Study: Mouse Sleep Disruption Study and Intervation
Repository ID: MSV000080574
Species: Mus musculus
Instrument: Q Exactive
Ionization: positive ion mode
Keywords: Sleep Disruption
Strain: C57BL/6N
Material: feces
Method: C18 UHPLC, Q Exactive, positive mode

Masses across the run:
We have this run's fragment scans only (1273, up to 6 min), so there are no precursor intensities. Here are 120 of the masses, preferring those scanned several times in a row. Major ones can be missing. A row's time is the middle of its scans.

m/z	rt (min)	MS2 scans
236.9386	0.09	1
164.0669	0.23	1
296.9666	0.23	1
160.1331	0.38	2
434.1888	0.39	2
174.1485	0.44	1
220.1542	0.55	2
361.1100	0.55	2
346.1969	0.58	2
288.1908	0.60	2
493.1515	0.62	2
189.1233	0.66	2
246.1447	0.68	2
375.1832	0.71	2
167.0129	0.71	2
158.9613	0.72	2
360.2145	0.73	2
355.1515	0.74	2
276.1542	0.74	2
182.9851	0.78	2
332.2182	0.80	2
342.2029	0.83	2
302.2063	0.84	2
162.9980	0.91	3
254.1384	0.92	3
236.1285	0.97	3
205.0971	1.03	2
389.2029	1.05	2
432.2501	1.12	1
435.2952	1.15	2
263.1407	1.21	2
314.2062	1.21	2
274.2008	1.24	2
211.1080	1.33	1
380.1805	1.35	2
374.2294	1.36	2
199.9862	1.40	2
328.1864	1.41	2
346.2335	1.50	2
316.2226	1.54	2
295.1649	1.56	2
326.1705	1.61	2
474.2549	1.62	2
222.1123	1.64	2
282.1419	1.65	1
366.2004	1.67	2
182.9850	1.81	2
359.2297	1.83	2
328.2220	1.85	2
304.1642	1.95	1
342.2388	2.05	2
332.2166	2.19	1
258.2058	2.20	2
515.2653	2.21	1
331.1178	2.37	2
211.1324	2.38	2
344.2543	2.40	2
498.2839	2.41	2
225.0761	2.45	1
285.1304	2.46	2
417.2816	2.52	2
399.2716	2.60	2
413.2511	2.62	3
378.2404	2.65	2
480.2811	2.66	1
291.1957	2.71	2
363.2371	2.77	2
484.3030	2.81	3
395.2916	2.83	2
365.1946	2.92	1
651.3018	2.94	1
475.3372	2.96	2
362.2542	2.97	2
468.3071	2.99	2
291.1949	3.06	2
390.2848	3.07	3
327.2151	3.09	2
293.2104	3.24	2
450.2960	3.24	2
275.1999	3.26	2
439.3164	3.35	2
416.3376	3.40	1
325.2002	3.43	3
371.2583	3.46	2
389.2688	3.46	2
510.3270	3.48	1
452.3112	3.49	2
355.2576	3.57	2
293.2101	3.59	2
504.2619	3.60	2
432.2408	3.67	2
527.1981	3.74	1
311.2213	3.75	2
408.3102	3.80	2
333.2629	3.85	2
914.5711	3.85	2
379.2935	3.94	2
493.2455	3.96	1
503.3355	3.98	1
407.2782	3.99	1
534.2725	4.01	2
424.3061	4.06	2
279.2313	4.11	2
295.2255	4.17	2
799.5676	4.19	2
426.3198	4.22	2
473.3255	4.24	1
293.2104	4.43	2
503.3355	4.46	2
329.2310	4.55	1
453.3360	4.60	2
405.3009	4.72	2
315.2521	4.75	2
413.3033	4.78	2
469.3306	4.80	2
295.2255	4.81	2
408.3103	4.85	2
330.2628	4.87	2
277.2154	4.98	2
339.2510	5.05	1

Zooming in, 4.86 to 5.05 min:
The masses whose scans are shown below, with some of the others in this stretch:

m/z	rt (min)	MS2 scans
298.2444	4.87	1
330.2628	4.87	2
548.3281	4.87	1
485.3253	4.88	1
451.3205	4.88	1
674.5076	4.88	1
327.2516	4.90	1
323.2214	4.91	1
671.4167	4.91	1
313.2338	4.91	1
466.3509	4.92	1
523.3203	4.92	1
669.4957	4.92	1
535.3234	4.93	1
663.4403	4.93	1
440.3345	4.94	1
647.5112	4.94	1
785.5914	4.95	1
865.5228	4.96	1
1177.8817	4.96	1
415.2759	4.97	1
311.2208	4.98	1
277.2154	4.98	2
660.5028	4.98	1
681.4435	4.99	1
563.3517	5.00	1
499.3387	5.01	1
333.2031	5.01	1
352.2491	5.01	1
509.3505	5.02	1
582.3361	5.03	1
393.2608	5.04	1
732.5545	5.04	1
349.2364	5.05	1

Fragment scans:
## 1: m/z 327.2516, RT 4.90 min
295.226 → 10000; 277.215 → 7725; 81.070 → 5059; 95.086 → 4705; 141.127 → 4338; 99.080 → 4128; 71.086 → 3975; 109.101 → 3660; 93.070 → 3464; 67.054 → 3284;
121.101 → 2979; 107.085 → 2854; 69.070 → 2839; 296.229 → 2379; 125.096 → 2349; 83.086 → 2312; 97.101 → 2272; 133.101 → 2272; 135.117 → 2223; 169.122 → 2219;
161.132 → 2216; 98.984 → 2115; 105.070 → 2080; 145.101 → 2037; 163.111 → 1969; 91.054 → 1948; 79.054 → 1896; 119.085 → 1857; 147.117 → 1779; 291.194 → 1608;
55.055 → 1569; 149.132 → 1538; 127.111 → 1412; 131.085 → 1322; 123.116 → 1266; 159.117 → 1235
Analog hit: FA 18:1;O methyl ester | [M+H-H2O]+ | delta +31.9898 | +O2. That gives C19H35O4+. The formula is firmer than the structure.
Peak assignments: 295.226 = C18H31O3+ (CH4O lost); 277.215 = C18H29O2+; 169.122 = C10H17O2+; 161.132 = C12H17+; 149.132 = C11H17+; 147.117 = C11H15+; 135.117 = C10H15+; 133.101 = C10H13+; 125.096 = C8H13O+; 123.116 = C9H15+; 119.085 = C9H11+; 109.101 = C8H13+; 107.085 = C8H11+; 105.070 = C8H9+; 97.101 = C7H13+; 95.086 = C7H11+; 93.070 = C7H9+; 91.054 = C7H7+; 83.086 = C6H11+; 81.070 = C6H9+; 79.054 = C6H7+; 71.086 = C5H11+; 69.070 = C5H9+; 67.054 = C5H7+; 55.055 = C4H7+

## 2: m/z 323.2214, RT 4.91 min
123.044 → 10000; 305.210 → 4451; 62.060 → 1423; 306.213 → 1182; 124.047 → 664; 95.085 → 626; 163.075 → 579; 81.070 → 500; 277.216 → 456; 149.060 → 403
Composition C19H31O4+; not identified further. Estimated probability 1.00.
Peak assignments: 305.210 = C19H29O3+ (H2O lost); 277.216 = C18H29O2+ (CH2O2 lost); 163.075 = C10H11O2+; 149.060 = C9H9O2+; 123.044 = C7H7O2+; 95.085 = C7H11+; 81.070 = C6H9+

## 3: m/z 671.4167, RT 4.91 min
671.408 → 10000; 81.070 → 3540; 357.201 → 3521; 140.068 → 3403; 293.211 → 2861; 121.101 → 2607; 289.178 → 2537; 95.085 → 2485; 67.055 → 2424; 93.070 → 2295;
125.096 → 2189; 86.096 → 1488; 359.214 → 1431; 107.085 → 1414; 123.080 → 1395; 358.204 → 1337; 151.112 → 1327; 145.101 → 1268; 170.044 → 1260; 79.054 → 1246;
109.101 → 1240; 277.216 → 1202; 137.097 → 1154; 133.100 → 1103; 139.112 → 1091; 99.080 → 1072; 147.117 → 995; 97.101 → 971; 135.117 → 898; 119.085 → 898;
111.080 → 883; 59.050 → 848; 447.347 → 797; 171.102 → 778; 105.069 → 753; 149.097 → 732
Low-mass fragments fit 171.102 C9H15O3+, 149.097 C10H13O+, 147.117 C11H15+, 145.101 C11H13+, 137.097 C9H13O+, 135.117 C10H15+, 133.100 C10H13+, 119.085 C9H11+, 109.101 C8H13+, 107.085 C8H11+, 105.069 C8H9+, 97.101 C7H13+, 95.085 C7H11+, 93.070 C7H9+, 86.096 C5H12N+, 81.070 C6H9+, 79.054 C6H7+, 67.055 C5H7+, 59.050 C3H7O+. Often a marker: 86.096 (leucine or isoleucine immonium); isomers are possible. No formula scored well. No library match.

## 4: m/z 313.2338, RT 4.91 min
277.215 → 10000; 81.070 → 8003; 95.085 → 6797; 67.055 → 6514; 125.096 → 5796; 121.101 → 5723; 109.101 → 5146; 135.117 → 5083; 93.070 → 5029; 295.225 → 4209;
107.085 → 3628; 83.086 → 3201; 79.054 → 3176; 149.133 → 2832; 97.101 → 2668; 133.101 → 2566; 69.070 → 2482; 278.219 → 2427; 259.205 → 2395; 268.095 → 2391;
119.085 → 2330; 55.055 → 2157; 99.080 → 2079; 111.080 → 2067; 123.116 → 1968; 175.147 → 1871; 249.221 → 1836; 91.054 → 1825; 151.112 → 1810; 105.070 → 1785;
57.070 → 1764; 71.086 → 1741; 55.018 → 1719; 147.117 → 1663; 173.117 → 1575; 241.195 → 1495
Low-mass fragments fit 109.101 C8H13+, 107.085 C8H11+, 105.070 C8H9+, 97.101 C7H13+, 95.085 C7H11+, 93.070 C7H9+, 91.054 C7H7+, 83.086 C6H11+, 81.070 C6H9+, 79.054 C6H7+, 71.086 C5H11+, 69.070 C5H9+, 67.055 C5H7+, 57.070 C4H9+, 55.055 C4H7+, 55.018 C3H3O+. Often a marker: 91.054 (benzyl or tropylium); isomers are possible. No formula scored well. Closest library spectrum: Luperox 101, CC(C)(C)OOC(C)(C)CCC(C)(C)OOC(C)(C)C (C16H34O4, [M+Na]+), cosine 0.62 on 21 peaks; too weak to name it.

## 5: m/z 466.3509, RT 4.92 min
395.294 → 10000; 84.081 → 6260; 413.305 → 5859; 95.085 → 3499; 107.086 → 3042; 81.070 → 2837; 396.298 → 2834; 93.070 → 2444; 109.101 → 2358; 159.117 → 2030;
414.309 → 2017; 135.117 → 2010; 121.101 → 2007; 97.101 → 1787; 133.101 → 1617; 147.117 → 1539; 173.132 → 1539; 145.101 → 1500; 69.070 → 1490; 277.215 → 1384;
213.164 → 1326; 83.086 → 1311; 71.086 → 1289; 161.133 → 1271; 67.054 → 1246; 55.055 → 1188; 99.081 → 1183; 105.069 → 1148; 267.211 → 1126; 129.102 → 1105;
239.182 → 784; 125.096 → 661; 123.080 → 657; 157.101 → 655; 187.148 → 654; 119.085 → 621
Composition C27H48NO5+; not identified further. Estimated probability 1.00. Likely class: Steroids and steroid derivatives.
Peak assignments: 413.305 = C27H41O3+ (2 H2O + NH3 lost); 395.294 = C27H39O2+; 277.215 = C18H29O2+; 213.164 = C16H21+; 187.148 = C14H19+; 173.132 = C13H17+; 161.133 = C12H17+; 159.117 = C12H15+; 157.101 = C12H13+; 147.117 = C11H15+; 145.101 = C11H13+; 135.117 = C10H15+; 133.101 = C10H13+; 125.096 = C8H13O+; 123.080 = C8H11O+; 119.085 = C9H11+; 109.101 = C8H13+; 107.086 = C8H11+; 105.069 = C8H9+; 99.081 = C6H11O+; 97.101 = C7H13+; 95.085 = C7H11+; 93.070 = C7H9+; 83.086 = C6H11+; 81.070 = C6H9+; 71.086 = C5H11+; 69.070 = C5H9+; 67.054 = C5H7+; 55.055 = C4H7+

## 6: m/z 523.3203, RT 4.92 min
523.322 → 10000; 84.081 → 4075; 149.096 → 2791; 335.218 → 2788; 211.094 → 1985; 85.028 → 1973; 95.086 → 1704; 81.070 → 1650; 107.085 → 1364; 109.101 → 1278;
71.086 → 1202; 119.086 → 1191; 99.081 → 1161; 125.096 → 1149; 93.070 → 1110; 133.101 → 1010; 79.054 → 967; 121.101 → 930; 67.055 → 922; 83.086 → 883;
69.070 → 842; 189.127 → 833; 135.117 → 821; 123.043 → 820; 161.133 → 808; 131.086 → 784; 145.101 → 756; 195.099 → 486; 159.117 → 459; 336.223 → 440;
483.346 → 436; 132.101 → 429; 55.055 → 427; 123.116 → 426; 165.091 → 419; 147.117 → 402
Low-mass fragments fit 161.133 C12H17+, 159.117 C12H15+, 147.117 C11H15+, 145.101 C11H13+, 135.117 C10H15+, 133.101 C10H13+, 131.086 C10H11+, 123.116 C9H15+, 119.086 C9H11+, 109.101 C8H13+, 107.085 C8H11+, 95.086 C7H11+, 93.070 C7H9+, 85.028 C4H5O2+, 84.081 C5H10N+, 83.086 C6H11+, 81.070 C6H9+, 79.054 C6H7+, 71.086 C5H11+, 69.070 C5H9+, 67.055 C5H7+, 55.055 C4H7+. Often a marker: 84.081 (lysine or pipecolate immonium); isomers are possible. Candidate ion formulas, none certain: C24H47N2O10+ 0.09. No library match.

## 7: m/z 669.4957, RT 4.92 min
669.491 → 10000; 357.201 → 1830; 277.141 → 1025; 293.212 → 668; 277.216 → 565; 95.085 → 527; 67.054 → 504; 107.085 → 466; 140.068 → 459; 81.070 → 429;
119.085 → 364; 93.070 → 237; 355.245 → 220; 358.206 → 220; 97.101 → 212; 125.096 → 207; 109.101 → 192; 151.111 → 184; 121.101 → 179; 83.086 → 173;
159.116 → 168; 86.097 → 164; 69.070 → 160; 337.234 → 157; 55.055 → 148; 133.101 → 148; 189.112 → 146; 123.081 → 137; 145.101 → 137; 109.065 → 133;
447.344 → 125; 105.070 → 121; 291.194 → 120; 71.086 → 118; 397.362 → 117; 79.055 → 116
Low-mass fragments fit 159.116 C12H15+, 145.101 C11H13+, 133.101 C10H13+, 123.081 C8H11O+, 119.085 C9H11+, 109.101 C8H13+, 107.085 C8H11+, 105.070 C8H9+, 97.101 C7H13+, 95.085 C7H11+, 93.070 C7H9+, 86.097 C5H12N+, 83.086 C6H11+, 81.070 C6H9+, 79.055 C6H7+, 71.086 C5H11+, 69.070 C5H9+, 67.054 C5H7+, 55.055 C4H7+. No formula scored well. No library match.

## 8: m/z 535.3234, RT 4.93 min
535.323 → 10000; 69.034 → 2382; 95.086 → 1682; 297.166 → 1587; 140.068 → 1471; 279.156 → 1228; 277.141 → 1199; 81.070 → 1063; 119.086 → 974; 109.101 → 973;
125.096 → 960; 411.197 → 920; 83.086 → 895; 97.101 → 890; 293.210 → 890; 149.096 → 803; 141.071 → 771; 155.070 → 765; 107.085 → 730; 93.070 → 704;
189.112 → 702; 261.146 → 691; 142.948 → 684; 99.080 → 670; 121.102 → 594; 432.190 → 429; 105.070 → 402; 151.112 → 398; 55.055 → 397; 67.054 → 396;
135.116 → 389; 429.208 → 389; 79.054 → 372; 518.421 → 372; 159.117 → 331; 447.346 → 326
Low-mass fragments fit 159.117 C12H15+, 151.112 C10H15O+, 135.116 C10H15+, 119.086 C9H11+, 109.101 C8H13+, 107.085 C8H11+, 105.070 C8H9+, 97.101 C7H13+, 95.086 C7H11+, 93.070 C7H9+, 83.086 C6H11+, 81.070 C6H9+, 79.054 C6H7+, 69.034 C4H5O+, 67.054 C5H7+, 55.055 C4H7+. No formula scored well. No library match.

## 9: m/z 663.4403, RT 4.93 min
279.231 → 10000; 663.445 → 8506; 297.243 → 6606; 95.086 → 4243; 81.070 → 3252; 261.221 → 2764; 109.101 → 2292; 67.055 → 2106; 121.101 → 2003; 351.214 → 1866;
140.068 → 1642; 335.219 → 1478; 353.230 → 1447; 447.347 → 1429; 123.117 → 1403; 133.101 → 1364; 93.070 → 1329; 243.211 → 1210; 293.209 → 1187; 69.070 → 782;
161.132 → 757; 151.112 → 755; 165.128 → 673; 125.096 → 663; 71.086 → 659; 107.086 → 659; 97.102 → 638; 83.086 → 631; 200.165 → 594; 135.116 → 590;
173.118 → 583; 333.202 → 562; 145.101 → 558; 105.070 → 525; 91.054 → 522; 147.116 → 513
Low-mass fragments fit 173.118 C9H17O3+, 161.132 C12H17+, 147.116 C11H15+, 145.101 C11H13+, 135.116 C10H15+, 133.101 C10H13+, 123.117 C9H15+, 109.101 C8H13+, 107.086 C8H11+, 105.070 C8H9+, 97.102 C7H13+, 95.086 C7H11+, 93.070 C7H9+, 91.054 C7H7+, 83.086 C6H11+, 81.070 C6H9+, 71.086 C5H11+, 69.070 C5H9+, 67.055 C5H7+. No formula scored well. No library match.

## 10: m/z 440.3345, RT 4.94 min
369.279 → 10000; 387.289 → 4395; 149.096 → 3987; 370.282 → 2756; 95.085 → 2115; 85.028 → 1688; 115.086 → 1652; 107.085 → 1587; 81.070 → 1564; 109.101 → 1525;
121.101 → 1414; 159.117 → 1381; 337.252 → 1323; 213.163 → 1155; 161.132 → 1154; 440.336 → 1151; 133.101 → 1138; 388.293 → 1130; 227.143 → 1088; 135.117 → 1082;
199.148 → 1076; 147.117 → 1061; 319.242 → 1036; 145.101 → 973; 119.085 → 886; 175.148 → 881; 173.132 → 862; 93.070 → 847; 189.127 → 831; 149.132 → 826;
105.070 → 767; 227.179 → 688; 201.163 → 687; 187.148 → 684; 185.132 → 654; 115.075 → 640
Likely formula C25H42O5 ([M+NH4]+, ion C25H46NO5+). Estimated probability 0.95. Likely class: Steroids and steroid derivatives.
Peak assignments: 440.336 = C25H46NO5+ (precursor); 387.289 = C25H39O3+ (2 H2O + NH3 lost); 369.279 = C25H37O2+; 337.252 = C24H33O+; 227.179 = C17H23+; 227.143 = C16H19O+; 213.163 = C16H21+; 201.163 = C15H21+; 199.148 = C15H19+; 189.127 = C13H17O+; 187.148 = C14H19+; 185.132 = C14H17+; 175.148 = C13H19+; 173.132 = C13H17+; 161.132 = C12H17+; 159.117 = C12H15+; 149.132 = C11H17+; 149.096 = C10H13O+; 147.117 = C11H15+; 145.101 = C11H13+; 135.117 = C10H15+; 133.101 = C10H13+; 119.085 = C9H11+; 115.075 = C6H11O2+; 109.101 = C8H13+; 107.085 = C8H11+; 105.070 = C8H9+; 95.085 = C7H11+; 93.070 = C7H9+; 85.028 = C4H5O2+; 81.070 = C6H9+
Structure candidates for C25H42O5 [M+NH4]+, most likely first: CC(CC(C)C1CCC2C3C(O)CC4CC(O)CCC4(C)C3CC(O)C12C)C(=O)O: 6%; CCC1C(O)C2C3CCC(C(C)CC(=O)O)C3(C)CC(O)C2C2(C)CCC(O)CC12: 4%; 7-Methyl-cholic acid, CC(CCC(=O)O)C1CCC2C3C(CC(O)C12C)C1(C)CCC(O)CC1CC3(C)O: 3%; something else: 87%

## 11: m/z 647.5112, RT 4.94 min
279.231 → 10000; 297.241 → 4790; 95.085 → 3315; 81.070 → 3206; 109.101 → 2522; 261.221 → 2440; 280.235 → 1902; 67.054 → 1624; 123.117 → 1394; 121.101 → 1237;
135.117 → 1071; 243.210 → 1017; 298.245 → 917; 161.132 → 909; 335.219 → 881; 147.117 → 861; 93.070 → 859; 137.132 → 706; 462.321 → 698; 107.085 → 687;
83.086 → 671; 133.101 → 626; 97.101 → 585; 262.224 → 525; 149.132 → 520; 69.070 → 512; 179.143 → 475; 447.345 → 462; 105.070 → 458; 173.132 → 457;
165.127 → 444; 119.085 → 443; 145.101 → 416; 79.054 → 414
Tentative composition C36H71O9+. This ion alone may not settle the call. Estimated probability 0.67.
Peak assignments: 297.241 = C18H33O3+; 279.231 = C18H31O2+; 261.221 = C18H29O+; 243.210 = C18H27+; 179.143 = C12H19O+; 173.132 = C13H17+; 165.127 = C11H17O+; 161.132 = C12H17+; 149.132 = C11H17+; 147.117 = C11H15+; 145.101 = C11H13+; 137.132 = C10H17+; 135.117 = C10H15+; 133.101 = C10H13+; 123.117 = C9H15+; 119.085 = C9H11+; 109.101 = C8H13+; 107.085 = C8H11+; 105.070 = C8H9+; 97.101 = C7H13+; 95.085 = C7H11+; 93.070 = C7H9+; 83.086 = C6H11+; 81.070 = C6H9+; 79.054 = C6H7+; 69.070 = C5H9+; 67.054 = C5H7+

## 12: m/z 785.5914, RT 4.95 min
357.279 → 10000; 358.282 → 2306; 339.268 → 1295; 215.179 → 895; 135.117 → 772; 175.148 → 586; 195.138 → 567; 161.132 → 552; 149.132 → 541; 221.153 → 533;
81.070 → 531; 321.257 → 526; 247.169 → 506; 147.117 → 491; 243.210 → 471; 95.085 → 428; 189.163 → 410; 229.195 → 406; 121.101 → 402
Composition C48H81O8+; not identified further. Estimated probability 1.00. Likely class: Steroids and steroid derivatives.
Peak assignments: 357.279 = C24H37O2+; 339.268 = C24H35O+; 321.257 = C24H33+; 247.169 = C16H23O2+; 243.210 = C18H27+; 229.195 = C17H25+; 221.153 = C14H21O2+; 215.179 = C16H23+; 195.138 = C12H19O2+; 189.163 = C14H21+; 175.148 = C13H19+; 161.132 = C12H17+; 149.132 = C11H17+; 147.117 = C11H15+; 135.117 = C10H15+; 95.085 = C7H11+; 81.070 = C6H9+

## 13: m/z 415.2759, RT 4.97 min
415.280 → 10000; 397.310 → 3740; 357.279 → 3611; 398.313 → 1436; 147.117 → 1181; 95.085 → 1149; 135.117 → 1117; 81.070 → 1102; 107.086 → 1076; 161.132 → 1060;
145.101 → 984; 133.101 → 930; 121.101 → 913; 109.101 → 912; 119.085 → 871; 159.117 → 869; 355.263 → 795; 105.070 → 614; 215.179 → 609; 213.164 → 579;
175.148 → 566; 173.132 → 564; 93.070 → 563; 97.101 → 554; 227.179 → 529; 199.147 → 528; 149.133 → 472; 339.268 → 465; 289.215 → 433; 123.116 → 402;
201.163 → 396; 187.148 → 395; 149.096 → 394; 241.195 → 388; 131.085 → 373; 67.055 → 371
Low-mass fragments fit 173.132 C13H17+, 161.132 C12H17+, 159.117 C12H15+, 149.133 C11H17+, 147.117 C11H15+, 145.101 C11H13+, 135.117 C10H15+, 133.101 C10H13+, 131.085 C10H11+, 123.116 C9H15+, 119.085 C9H11+, 109.101 C8H13+, 107.086 C8H11+, 105.070 C8H9+, 97.101 C7H13+, 95.085 C7H11+, 93.070 C7H9+, 81.070 C6H9+, 67.055 C5H7+. No formula scored well. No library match.

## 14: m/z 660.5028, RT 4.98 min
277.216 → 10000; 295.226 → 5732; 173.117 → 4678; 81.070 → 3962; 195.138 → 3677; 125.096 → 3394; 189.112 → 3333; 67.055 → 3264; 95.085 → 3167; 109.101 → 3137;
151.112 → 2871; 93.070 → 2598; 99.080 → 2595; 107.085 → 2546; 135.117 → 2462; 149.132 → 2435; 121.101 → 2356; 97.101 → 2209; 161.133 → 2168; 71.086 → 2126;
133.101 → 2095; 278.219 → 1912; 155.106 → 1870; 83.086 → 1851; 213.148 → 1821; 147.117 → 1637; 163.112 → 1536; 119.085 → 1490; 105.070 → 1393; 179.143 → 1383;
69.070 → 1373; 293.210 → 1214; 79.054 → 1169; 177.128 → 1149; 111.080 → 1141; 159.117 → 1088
Tentative composition C36H70NO9+. This ion alone may not settle the call. Estimated probability 0.73.
Peak assignments: 295.226 = C18H31O3+; 293.210 = C18H29O3+; 277.216 = C18H29O2+; 213.148 = C12H21O3+; 195.138 = C12H19O2+; 189.112 = C9H17O4+; 179.143 = C12H19O+; 177.128 = C12H17O+; 173.117 = C9H17O3+; 163.112 = C11H15O+; 161.133 = C12H17+; 159.117 = C12H15+; 155.106 = C9H15O2+; 151.112 = C10H15O+; 149.132 = C11H17+; 147.117 = C11H15+; 135.117 = C10H15+; 133.101 = C10H13+; 125.096 = C8H13O+; 119.085 = C9H11+; 111.080 = C7H11O+; 109.101 = C8H13+; 107.085 = C8H11+; 105.070 = C8H9+; 99.080 = C6H11O+; 97.101 = C7H13+; 95.085 = C7H11+; 93.070 = C7H9+; 83.086 = C6H11+; 81.070 = C6H9+; 79.054 = C6H7+; 71.086 = C5H11+; 69.070 = C5H9+; 67.055 = C5H7+

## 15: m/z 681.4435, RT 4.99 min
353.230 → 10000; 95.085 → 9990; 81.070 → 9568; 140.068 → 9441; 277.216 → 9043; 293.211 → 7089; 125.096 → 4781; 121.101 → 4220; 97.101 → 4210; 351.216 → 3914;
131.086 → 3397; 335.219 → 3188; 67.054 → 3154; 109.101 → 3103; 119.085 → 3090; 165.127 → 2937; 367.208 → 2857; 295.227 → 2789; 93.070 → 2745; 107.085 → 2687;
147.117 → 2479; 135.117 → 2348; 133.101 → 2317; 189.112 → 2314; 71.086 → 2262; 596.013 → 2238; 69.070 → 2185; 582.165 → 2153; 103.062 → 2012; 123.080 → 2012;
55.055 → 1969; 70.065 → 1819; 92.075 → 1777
Low-mass fragments fit 147.117 C11H15+, 135.117 C10H15+, 133.101 C10H13+, 131.086 C10H11+, 119.085 C9H11+, 109.101 C8H13+, 107.085 C8H11+, 97.101 C7H13+, 95.085 C7H11+, 93.070 C7H9+, 81.070 C6H9+, 71.086 C5H11+, 70.065 C4H8N+, 69.070 C5H9+, 67.054 C5H7+, 55.055 C4H7+. Often a marker: 70.065 (proline immonium); isomers are possible. No formula scored well. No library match.

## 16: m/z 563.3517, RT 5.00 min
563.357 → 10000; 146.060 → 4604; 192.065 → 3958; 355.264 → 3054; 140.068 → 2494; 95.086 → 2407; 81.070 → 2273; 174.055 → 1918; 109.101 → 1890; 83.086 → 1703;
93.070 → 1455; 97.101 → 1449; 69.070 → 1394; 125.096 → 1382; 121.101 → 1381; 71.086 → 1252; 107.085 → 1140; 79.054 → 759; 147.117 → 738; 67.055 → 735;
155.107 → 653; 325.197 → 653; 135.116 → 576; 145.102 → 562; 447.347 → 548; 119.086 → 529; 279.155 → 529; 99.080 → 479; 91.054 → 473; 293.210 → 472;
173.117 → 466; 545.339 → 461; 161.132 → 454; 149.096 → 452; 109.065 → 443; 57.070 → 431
Losses from the precursor: H2O to 545.339. Low-mass fragments fit 161.132 C12H17+, 147.117 C11H15+, 145.102 C11H13+, 135.116 C10H15+, 119.086 C9H11+, 109.101 C8H13+, 107.085 C8H11+, 97.101 C7H13+, 95.086 C7H11+, 93.070 C7H9+, 91.054 C7H7+, 83.086 C6H11+, 81.070 C6H9+, 79.054 C6H7+, 71.086 C5H11+, 69.070 C5H9+, 67.055 C5H7+, 57.070 C4H9+. Candidate ion formulas, none certain: C31H51N2O5S+ 0.09. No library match.

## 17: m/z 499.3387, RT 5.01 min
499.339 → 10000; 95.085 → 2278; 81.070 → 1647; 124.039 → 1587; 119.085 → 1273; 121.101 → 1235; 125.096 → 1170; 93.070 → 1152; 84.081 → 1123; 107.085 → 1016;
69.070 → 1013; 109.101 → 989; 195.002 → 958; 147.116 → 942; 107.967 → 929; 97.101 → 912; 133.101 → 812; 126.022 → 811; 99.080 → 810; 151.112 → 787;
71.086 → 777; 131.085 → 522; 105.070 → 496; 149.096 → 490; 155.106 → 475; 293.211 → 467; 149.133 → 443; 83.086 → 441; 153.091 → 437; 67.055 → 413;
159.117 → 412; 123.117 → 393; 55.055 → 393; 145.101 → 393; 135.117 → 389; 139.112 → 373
Low-mass fragments fit 159.117 C12H15+, 149.133 C11H17+, 145.101 C11H13+, 135.117 C10H15+, 133.101 C10H13+, 131.085 C10H11+, 123.117 C9H15+, 119.085 C9H11+, 109.101 C8H13+, 107.085 C8H11+, 105.070 C8H9+, 97.101 C7H13+, 95.085 C7H11+, 93.070 C7H9+, 84.081 C5H10N+, 83.086 C6H11+, 81.070 C6H9+, 71.086 C5H11+, 69.070 C5H9+, 67.055 C5H7+, 55.055 C4H7+. Often a marker: 84.081 (lysine or pipecolate immonium); isomers are possible. No formula scored well. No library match.

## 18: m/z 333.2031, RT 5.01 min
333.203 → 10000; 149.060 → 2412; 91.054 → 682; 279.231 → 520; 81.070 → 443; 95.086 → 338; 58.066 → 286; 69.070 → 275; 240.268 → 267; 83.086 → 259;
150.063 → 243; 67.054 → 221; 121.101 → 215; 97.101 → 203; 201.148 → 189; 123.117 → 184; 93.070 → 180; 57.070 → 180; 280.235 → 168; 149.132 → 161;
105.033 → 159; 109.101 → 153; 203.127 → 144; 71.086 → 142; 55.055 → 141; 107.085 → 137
Tentative composition C18H30NaO4+. Estimated probability 0.58.
Peak assignments: 333.203 = C18H30NaO4+ (precursor); 203.127 = C10H19O4+; 201.148 = C11H21O3+; 149.132 = C11H17+; 149.060 = C9H9O2+; 123.117 = C9H15+; 109.101 = C8H13+; 107.085 = C8H11+; 105.033 = C7H5O+; 97.101 = C7H13+; 95.086 = C7H11+; 93.070 = C7H9+; 91.054 = C7H7+; 83.086 = C6H11+; 81.070 = C6H9+; 71.086 = C5H11+; 69.070 = C5H9+; 67.054 = C5H7+; 57.070 = C4H9+; 55.055 = C4H7+

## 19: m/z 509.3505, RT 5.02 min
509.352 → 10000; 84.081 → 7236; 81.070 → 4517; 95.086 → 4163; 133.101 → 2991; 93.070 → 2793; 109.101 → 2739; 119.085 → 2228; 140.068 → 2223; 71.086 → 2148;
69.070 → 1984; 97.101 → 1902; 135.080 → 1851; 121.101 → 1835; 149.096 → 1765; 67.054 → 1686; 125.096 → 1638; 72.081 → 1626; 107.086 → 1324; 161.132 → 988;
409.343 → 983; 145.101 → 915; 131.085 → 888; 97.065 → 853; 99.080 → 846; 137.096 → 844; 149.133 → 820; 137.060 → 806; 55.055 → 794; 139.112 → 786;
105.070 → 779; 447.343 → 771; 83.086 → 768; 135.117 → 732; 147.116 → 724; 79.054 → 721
Low-mass fragments fit 161.132 C12H17+, 149.133 C11H17+, 147.116 C11H15+, 145.101 C11H13+, 135.117 C10H15+, 133.101 C10H13+, 131.085 C10H11+, 119.085 C9H11+, 109.101 C8H13+, 107.086 C8H11+, 105.070 C8H9+, 97.101 C7H13+, 95.086 C7H11+, 93.070 C7H9+, 84.081 C5H10N+, 83.086 C6H11+, 81.070 C6H9+, 79.054 C6H7+, 72.081 C4H10N+, 71.086 C5H11+, 69.070 C5H9+, 67.054 C5H7+, 55.055 C4H7+. Often a marker: 84.081 (lysine or pipecolate immonium); isomers are possible. No formula scored well. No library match.

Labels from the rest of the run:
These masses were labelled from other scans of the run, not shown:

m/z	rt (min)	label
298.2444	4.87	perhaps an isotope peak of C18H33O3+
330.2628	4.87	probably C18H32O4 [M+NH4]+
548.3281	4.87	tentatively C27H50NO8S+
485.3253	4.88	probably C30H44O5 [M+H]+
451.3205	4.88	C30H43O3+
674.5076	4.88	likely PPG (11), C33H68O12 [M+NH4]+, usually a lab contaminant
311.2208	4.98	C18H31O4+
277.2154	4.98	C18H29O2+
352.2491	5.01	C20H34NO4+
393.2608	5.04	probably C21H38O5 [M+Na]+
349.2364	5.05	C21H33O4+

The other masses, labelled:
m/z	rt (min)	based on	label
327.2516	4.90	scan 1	C19H35O4+
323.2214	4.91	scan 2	C19H31O4+
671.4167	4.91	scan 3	unassigned
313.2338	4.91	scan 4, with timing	probably [M+H]+ of the molecule that gives 330.2628 (C18H32O4)
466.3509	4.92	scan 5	C27H48NO5+
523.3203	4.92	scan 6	unassigned
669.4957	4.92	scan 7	unassigned
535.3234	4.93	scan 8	unassigned
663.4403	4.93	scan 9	unassigned
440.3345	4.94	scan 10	probably C25H42O5 [M+NH4]+
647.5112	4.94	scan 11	tentatively C36H71O9+
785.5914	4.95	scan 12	C48H81O8+
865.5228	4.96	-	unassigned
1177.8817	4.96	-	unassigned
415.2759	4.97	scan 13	unassigned
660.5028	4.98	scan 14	tentatively C36H70NO9+
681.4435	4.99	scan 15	unassigned
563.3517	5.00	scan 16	unassigned
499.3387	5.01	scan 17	unassigned
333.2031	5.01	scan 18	tentatively C18H30NaO4+
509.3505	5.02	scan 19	unassigned
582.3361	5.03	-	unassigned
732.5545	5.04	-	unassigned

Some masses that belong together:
- At 4.87 min, 2 masses probably come from one molecule, C18H32O4: 330.2628 [M+NH4]+ and 313.2338 [M+H]+.